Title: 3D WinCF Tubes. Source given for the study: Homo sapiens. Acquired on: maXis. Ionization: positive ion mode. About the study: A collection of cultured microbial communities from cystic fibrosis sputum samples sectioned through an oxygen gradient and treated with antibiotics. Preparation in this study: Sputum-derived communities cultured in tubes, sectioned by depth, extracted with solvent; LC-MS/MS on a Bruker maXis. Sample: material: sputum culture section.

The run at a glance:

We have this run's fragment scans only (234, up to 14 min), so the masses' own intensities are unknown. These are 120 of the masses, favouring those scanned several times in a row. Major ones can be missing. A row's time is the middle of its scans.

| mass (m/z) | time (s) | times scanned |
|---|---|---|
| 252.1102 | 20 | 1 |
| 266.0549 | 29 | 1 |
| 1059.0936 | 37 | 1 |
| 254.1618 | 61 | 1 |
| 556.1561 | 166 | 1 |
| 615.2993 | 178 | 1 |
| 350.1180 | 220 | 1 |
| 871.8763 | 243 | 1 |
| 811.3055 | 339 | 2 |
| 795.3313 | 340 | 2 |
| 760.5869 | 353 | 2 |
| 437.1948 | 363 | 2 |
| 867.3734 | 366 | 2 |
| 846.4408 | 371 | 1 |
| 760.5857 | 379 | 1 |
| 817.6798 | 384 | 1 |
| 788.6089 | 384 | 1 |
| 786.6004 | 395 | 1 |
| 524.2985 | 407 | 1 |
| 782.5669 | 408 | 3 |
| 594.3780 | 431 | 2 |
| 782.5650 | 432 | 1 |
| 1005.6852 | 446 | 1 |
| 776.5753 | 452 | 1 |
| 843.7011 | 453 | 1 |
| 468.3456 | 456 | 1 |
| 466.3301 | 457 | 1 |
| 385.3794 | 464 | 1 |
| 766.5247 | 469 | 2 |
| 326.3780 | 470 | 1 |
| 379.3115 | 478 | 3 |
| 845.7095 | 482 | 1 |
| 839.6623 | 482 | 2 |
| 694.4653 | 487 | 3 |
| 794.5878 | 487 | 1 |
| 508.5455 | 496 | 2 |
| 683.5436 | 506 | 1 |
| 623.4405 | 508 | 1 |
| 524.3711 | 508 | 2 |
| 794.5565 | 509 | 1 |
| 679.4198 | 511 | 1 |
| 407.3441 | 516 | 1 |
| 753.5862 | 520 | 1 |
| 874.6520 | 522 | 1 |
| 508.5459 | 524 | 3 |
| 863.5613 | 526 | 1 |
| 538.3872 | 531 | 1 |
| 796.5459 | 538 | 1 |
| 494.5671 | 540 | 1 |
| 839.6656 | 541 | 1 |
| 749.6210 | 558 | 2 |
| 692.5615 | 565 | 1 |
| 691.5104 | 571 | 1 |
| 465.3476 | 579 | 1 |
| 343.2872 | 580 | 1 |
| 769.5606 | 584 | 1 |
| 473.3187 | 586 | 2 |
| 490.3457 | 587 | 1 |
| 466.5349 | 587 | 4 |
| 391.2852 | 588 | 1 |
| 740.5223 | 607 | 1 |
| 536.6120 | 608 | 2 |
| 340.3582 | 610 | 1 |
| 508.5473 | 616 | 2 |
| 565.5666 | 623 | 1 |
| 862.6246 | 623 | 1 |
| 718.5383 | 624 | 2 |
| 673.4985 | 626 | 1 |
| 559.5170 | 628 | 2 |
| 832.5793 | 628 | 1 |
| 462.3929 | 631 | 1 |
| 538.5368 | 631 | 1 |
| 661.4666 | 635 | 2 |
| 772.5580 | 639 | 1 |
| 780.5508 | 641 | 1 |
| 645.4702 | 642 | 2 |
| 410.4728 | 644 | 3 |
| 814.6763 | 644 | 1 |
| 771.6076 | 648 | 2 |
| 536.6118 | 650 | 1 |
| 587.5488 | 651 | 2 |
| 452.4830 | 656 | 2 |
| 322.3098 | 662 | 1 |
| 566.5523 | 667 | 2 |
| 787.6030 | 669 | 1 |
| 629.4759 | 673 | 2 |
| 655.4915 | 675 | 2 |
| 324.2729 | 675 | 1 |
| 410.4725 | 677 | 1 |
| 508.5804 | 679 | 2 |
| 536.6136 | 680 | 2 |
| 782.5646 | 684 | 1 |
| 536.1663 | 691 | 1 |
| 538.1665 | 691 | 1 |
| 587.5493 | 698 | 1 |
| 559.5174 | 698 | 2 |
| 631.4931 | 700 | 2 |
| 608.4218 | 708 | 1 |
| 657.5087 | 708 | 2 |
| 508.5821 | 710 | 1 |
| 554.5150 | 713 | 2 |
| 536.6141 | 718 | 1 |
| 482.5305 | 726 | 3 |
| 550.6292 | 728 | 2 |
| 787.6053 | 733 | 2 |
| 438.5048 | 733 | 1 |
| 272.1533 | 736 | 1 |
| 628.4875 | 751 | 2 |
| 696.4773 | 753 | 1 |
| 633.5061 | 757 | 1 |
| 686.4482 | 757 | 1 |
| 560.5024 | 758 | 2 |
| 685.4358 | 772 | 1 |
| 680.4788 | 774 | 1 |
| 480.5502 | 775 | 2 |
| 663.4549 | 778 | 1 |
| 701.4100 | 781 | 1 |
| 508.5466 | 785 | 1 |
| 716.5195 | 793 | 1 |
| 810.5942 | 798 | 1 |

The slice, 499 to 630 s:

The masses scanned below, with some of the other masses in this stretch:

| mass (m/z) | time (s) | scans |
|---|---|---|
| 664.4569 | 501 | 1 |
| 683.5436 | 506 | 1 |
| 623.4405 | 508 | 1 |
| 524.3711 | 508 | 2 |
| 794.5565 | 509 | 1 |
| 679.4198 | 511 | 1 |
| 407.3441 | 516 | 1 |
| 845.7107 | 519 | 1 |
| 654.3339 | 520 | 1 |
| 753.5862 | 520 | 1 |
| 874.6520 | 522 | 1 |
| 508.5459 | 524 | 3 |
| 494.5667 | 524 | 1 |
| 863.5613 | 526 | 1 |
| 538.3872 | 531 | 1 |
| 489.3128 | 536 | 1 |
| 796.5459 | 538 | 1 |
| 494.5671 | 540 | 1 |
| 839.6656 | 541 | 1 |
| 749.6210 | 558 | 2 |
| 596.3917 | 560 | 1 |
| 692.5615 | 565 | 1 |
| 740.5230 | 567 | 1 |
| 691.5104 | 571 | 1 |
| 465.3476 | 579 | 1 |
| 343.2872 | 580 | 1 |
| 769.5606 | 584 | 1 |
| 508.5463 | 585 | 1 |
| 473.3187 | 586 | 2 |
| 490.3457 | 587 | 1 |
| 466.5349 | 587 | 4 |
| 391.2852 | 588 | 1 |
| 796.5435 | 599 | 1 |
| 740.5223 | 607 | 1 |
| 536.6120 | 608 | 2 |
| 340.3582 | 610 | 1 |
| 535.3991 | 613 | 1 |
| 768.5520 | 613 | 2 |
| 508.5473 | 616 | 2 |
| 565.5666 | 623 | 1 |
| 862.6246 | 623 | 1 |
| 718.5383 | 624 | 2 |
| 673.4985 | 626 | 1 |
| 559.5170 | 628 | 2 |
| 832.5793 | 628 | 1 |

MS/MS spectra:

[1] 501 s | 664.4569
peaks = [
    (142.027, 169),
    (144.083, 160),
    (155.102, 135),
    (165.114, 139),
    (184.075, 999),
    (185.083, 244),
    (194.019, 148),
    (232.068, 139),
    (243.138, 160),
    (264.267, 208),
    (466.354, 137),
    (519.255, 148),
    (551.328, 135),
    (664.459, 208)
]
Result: Tentatively the lipid PC 26:1;O (C34H66NO9P, [M+H]+). This scan alone may not settle the call. Confidence 0.68.
Peak assignments:
- 664.459 C34H67NO9P+ (precursor)
- 551.328 C27H52O9P+
- 466.354 C27H48NO5+
- 264.267 C18H34N+
- 243.138 C16H19O2+
- 194.019 C5H9NO5P+
- 142.027 C2H9NO4P+

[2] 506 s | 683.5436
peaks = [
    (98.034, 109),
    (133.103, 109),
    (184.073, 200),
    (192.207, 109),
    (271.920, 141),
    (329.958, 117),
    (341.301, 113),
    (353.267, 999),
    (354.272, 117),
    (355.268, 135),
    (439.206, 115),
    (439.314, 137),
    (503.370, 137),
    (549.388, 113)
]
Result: Ion formula C38H76NaO8+; adduct and structure open. This scan alone may not settle the call. Confidence 0.93.
Peak assignments:
- 341.301 C21H41O3+

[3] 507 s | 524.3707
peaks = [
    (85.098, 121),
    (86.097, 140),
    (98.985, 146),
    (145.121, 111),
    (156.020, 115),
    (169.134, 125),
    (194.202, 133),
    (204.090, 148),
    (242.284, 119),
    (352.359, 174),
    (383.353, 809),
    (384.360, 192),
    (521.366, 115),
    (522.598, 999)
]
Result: Best ion formula, uncertain: C26H55NO7P+.

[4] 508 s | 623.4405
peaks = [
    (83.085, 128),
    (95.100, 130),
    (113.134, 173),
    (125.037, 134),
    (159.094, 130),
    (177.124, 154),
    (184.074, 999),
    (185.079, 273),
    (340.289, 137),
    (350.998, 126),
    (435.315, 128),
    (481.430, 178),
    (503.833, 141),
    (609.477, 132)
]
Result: Tentatively the lipid PC 23:1 (C31H60NO8P, [M+NH4]+). This scan alone may not settle the call. Confidence 0.68.
Peak assignments:
- 177.124 C7H17N2O3+
- 83.085 C6H11+

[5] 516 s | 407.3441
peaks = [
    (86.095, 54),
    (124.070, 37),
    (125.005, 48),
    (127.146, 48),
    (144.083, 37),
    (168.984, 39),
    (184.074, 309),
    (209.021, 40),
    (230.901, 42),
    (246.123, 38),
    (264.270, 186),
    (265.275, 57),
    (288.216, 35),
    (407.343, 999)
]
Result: Low-mass fragments fit 127.146 C9H19+, 86.095 C5H12N+.

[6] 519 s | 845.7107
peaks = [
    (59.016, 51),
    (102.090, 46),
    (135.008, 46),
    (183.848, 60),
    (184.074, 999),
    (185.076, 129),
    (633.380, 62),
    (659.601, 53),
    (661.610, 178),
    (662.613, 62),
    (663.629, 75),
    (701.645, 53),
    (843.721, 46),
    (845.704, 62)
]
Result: Tentatively the lipid PC O-40:2 (C48H94NO7P, [M+NH4]+). Confidence 0.57.
Peak assignments:
- 845.704 C48H98N2O7P+ (precursor)
- 102.090 C5H12NO+

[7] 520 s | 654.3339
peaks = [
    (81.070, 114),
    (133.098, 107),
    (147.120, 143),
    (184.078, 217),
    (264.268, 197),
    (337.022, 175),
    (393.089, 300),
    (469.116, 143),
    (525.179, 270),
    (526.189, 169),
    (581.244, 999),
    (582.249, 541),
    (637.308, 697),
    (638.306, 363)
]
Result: Best ion formula, uncertain: C33H54NO8P2+. This spectrum alone may not be enough to confirm it. Confidence 0.55.
Peak assignments:
- 637.308 C33H51O8P2+ loss of NH3
- 581.244 C29H43O8P2+ loss of C4H11N
- 525.179 C25H35O8P2+
- 469.116 C21H27O8P2+
- 264.268 C18H34N+
- 81.070 C6H9+

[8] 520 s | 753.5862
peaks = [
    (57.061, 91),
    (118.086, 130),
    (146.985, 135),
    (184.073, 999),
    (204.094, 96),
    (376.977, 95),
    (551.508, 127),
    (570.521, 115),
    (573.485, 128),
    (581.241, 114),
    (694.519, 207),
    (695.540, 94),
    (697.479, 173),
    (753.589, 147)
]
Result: Best ion formula, uncertain: C43H82N2O6P+. Confidence 0.57.
Peak assignments:
- 753.589 C43H82N2O6P+ (precursor)
- 695.540 C41H76O6P+ loss of C2H6N2
- 694.519 C40H73NO6P+ loss of C3H9N
- 570.521 C38H68NO2+
- 146.985 C4H4O4P+
- 118.086 C5H12NO2+

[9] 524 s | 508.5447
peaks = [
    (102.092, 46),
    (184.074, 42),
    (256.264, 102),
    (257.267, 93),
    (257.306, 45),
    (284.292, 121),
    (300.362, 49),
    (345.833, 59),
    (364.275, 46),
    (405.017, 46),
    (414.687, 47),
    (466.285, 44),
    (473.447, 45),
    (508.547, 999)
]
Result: Low-mass fragments fit 102.092 C5H12NO+.

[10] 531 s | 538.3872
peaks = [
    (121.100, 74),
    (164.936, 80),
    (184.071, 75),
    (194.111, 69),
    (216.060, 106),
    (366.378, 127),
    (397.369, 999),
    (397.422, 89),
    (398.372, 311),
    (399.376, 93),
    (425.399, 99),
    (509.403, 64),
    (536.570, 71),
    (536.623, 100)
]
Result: Best ion formula, uncertain: C27H57NO7P+. Confidence 0.82. Likely class: Glycerophospholipids.
Peak assignments:
- 397.369 C25H49O3+
- 121.100 C9H13+

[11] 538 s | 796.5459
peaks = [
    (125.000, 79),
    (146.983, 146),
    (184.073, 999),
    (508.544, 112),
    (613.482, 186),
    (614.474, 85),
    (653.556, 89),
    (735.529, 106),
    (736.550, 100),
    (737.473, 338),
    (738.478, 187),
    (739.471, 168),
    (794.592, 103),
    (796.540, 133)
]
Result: Likely formula C44H78NO9P ([M+H]+, ion C44H79NO9P+). Confidence 0.74. Likely class: Glycerophospholipids.
Peak assignments:
- 796.540 C44H79NO9P+ (precursor)
- 737.473 C41H70O9P+ loss of C3H9N
- 735.529 C43H76O7P+ loss of CH3NO2
- 508.544 C34H70NO+
- 146.983 C4H4O4P+
- 125.000 C2H6O4P+

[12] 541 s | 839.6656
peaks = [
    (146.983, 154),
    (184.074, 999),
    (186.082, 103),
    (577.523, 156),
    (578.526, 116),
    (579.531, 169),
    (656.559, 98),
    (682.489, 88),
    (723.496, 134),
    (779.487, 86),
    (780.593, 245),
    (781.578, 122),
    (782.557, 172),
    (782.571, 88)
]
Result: Tentatively the lipid PC O-40:5 (C48H88NO7P, [M+NH4]+). Confidence 0.57.
Peak assignments:
- 781.578 C44H82N2O7P+ loss of C4H10
- 780.593 C45H83NO7P+ loss of C3H9N
- 656.559 C42H74NO4+
- 578.526 C33H73NO4P+
- 146.983 C4H4O4P+

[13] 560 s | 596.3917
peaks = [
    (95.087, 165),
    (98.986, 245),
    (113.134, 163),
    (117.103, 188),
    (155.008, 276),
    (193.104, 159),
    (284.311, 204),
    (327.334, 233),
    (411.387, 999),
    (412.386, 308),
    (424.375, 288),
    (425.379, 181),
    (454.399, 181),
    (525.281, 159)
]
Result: Best ion formula, uncertain: C29H59NO9P+. This scan alone may not settle the call.

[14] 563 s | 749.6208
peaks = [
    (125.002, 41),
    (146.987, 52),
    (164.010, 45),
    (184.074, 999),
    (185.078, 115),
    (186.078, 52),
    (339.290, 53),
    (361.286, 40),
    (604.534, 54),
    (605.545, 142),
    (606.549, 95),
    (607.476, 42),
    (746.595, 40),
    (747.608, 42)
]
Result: Best ion formula, uncertain: C41H86N2O7P+. This scan alone may not settle the call. Confidence 0.70.
Peak assignments:
- 607.476 C32H68N2O6P+
- 164.010 C4H7NO4P+

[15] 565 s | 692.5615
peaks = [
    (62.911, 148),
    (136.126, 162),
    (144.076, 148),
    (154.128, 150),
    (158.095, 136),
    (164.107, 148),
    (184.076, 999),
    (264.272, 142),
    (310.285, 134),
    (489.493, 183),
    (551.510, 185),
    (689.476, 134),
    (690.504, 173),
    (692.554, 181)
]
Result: Ion formula C38H79NO7P+; adduct and structure open. This scan alone may not settle the call.

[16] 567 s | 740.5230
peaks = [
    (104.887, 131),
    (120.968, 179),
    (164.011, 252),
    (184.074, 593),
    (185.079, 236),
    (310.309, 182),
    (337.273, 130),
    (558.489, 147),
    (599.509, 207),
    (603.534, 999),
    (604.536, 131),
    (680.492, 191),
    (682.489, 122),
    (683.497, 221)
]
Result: Best ion formula, uncertain: C41H75NO8P+. Confidence 0.57. Likely class: Glycerophospholipids.
Peak assignments:
- 683.497 C39H72O7P+ loss of C2H3NO
- 603.534 C39H71O4+
- 558.489 C36H64NO3+
- 337.273 C21H37O3+
- 310.309 C20H40NO+
- 120.968 C2H2O4P+

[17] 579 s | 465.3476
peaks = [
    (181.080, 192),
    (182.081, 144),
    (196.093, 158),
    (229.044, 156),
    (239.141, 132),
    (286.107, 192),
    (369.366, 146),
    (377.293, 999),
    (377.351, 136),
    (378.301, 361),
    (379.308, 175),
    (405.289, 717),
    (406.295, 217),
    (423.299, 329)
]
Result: Neutral losses: C3H6 to 423.299.

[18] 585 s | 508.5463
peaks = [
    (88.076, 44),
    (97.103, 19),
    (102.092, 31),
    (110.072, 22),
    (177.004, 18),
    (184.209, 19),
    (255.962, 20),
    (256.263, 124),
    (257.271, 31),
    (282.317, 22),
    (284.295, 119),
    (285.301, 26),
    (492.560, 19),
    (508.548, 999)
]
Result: Likely formula C34H69NO ([M+H]+, ion C34H70NO+). Confidence 0.74.
Peak assignments:
- 508.548 C34H70NO+ (precursor)
- 284.295 C18H38NO+
- 282.317 C19H40N+
- 256.263 C16H34NO+
- 102.092 C5H12NO+
- 88.076 C4H10NO+

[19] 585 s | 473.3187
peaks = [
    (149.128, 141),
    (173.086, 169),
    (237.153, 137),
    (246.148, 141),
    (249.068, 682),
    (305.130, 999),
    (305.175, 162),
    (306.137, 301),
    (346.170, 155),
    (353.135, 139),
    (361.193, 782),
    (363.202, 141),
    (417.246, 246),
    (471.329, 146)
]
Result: Ion formula C29H46O3P+; adduct and structure open. This scan alone may not settle the call.

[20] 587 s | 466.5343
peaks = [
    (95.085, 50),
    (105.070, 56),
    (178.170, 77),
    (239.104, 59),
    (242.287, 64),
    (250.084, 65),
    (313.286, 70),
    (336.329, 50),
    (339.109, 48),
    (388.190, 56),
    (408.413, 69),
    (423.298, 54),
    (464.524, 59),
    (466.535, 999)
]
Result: Best ion formula, uncertain: C32H68N+.

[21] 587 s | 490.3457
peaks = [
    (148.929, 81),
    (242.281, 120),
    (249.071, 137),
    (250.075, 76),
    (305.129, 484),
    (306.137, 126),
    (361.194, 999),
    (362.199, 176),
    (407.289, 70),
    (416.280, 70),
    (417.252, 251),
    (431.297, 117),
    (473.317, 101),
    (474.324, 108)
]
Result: Best ion formula, uncertain: C31H44N3O2+. This scan alone may not settle the call.

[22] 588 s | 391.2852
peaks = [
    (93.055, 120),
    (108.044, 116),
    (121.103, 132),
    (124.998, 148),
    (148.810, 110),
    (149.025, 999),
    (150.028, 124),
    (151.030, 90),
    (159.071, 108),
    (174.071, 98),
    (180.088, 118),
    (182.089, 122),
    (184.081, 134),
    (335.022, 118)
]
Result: Ion formula C24H39O4+; adduct and structure open. Much of the strong signal is not assigned to this ion.

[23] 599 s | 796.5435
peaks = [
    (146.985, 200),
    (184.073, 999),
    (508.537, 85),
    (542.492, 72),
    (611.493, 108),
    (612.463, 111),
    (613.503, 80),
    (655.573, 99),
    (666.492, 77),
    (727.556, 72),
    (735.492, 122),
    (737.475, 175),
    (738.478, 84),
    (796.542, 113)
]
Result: Best ion formula, uncertain: C44H79NO9P+. This scan alone may not settle the call. Confidence 0.69.
Peak assignments:
- 796.542 C44H79NO9P+ (precursor)
- 737.475 C41H70O9P+ loss of C3H9N
- 735.492 C42H72O8P+ loss of C2H7NO
- 612.463 C38H62NO5+
- 542.492 C36H64NO2+
- 146.985 C4H4O4P+

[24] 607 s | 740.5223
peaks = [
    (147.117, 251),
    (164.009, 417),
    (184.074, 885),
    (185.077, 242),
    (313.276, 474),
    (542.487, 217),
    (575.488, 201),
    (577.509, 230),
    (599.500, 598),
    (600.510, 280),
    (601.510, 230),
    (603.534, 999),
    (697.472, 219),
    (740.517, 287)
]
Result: Best ion formula, uncertain: C41H75NO8P+. Confidence 0.78. Likely class: Glycerophospholipids.
Peak assignments:
- 740.517 C41H75NO8P+ (precursor)
- 697.472 C39H70O8P+ loss of C2H5N
- 603.534 C39H71O4+
- 600.510 C35H71NO4P+
- 599.500 C39H67O4+
- 164.009 C4H7NO4P+
- 147.117 C11H15+

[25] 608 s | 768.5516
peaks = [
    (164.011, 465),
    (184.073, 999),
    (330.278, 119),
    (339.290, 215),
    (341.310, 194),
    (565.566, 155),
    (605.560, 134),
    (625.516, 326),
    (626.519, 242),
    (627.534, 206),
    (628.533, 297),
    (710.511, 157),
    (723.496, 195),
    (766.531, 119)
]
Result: Best ion formula, uncertain: C43H79NO8P+. Confidence 0.74. Likely class: Glycerophospholipids.
Peak assignments:
- 723.496 C41H72O8P+ loss of C2H7N
- 710.511 C40H73NO7P+ loss of C3H6O
- 627.534 C41H71O4+
- 565.566 C41H73+
- 330.278 C22H36NO+
- 164.011 C4H7NO4P+

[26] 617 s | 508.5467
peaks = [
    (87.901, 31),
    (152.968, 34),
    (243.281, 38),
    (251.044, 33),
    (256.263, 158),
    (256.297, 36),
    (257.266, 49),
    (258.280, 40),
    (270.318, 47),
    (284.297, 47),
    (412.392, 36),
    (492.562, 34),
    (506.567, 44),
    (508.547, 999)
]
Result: Best ion formula, uncertain: C34H70NO+. This scan alone may not settle the call.

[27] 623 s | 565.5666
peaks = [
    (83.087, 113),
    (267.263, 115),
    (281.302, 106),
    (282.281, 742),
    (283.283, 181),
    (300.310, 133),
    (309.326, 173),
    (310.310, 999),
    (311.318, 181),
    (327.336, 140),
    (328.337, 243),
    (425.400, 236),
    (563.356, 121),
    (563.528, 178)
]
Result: Best ion formula, uncertain: C36H73N2O2+.

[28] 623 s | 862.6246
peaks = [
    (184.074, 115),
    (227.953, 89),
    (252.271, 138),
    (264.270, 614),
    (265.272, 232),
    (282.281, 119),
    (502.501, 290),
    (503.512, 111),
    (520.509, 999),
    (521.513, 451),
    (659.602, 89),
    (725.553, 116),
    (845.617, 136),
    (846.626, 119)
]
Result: Likely formula C46H87NO13 ([M+H]+, ion C46H88NO13+). Confidence 0.99. Likely class: Sphingolipids.
Peak assignments:
- 725.553 C42H77O9+
- 520.509 C34H66NO2+
- 264.270 C18H34N+

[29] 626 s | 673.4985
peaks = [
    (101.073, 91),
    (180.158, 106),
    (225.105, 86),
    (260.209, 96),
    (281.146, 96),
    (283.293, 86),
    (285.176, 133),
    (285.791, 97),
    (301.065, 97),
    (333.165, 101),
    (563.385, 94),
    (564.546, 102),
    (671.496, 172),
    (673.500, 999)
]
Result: Best ion formula, uncertain: C39H70NaO7+. This ion alone may not settle the call.

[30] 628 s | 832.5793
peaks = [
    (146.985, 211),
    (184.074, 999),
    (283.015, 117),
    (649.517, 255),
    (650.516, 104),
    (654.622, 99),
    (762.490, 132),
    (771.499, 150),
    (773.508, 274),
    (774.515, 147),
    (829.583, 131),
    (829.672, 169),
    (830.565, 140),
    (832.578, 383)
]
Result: Tentatively the lipid PC 40:7 (C48H82NO8P, [M+H]+). This scan alone may not settle the call. Confidence 0.70.
Peak assignments:
- 832.578 C48H83NO8P+ (precursor)
- 773.508 C45H74O8P+ loss of C3H9N
- 650.516 C42H68NO4+
- 283.015 C15H8O4P+
- 146.985 C4H4O4P+

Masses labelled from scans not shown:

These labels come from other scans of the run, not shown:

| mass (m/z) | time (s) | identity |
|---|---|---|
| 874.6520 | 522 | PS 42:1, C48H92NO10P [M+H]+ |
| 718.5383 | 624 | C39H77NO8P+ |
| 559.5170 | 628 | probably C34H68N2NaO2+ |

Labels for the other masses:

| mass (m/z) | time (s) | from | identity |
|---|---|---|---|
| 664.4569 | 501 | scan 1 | tentatively PC 26:1;O, C34H66NO9P [M+H]+ |
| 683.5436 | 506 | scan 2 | probably C38H76NaO8+ |
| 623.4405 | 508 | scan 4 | tentatively PC 23:1, C31H60NO8P [M+NH4]+ |
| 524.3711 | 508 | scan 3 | tentatively C26H55NO7P+ |
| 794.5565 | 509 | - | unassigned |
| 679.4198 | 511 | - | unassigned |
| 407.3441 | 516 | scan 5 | unassigned |
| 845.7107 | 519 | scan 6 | tentatively PC O-40:2, C48H94NO7P [M+NH4]+ |
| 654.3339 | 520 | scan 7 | tentatively C33H54NO8P2+ |
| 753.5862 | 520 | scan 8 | tentatively C43H82N2O6P+ |
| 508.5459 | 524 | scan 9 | unassigned |
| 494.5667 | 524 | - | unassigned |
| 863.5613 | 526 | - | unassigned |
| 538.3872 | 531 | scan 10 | tentatively C27H57NO7P+ |
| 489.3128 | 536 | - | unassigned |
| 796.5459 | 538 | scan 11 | probably C44H78NO9P [M+H]+ |
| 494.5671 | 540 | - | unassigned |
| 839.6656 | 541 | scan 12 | tentatively PC O-40:5, C48H88NO7P [M+NH4]+ |
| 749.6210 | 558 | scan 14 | tentatively C41H86N2O7P+ |
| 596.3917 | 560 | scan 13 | tentatively C29H59NO9P+ |
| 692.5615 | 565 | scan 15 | probably C38H79NO7P+ |
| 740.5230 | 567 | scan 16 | tentatively C41H75NO8P+ |
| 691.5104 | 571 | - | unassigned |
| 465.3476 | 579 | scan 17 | unassigned |
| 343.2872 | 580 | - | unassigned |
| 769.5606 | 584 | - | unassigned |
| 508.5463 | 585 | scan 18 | probably C34H69NO [M+H]+ |
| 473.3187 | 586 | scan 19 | probably C29H46O3P+ |
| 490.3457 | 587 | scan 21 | tentatively C31H44N3O2+ |
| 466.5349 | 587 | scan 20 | tentatively C32H68N+ |
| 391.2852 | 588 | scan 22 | probably C24H39O4+ (the spectrum may be mixed) |
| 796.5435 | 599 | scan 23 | tentatively C44H79NO9P+ |
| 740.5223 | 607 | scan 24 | tentatively C41H75NO8P+ |
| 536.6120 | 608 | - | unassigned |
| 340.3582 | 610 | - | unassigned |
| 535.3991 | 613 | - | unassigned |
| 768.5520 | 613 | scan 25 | tentatively C43H79NO8P+ |
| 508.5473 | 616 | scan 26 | tentatively C34H70NO+ |
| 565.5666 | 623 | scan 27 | tentatively C36H73N2O2+ |
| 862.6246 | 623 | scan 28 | probably C46H87NO13 [M+H]+ |
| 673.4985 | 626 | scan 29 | tentatively C39H70NaO7+ |
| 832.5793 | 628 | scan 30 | tentatively PC 40:7, C48H82NO8P [M+H]+ |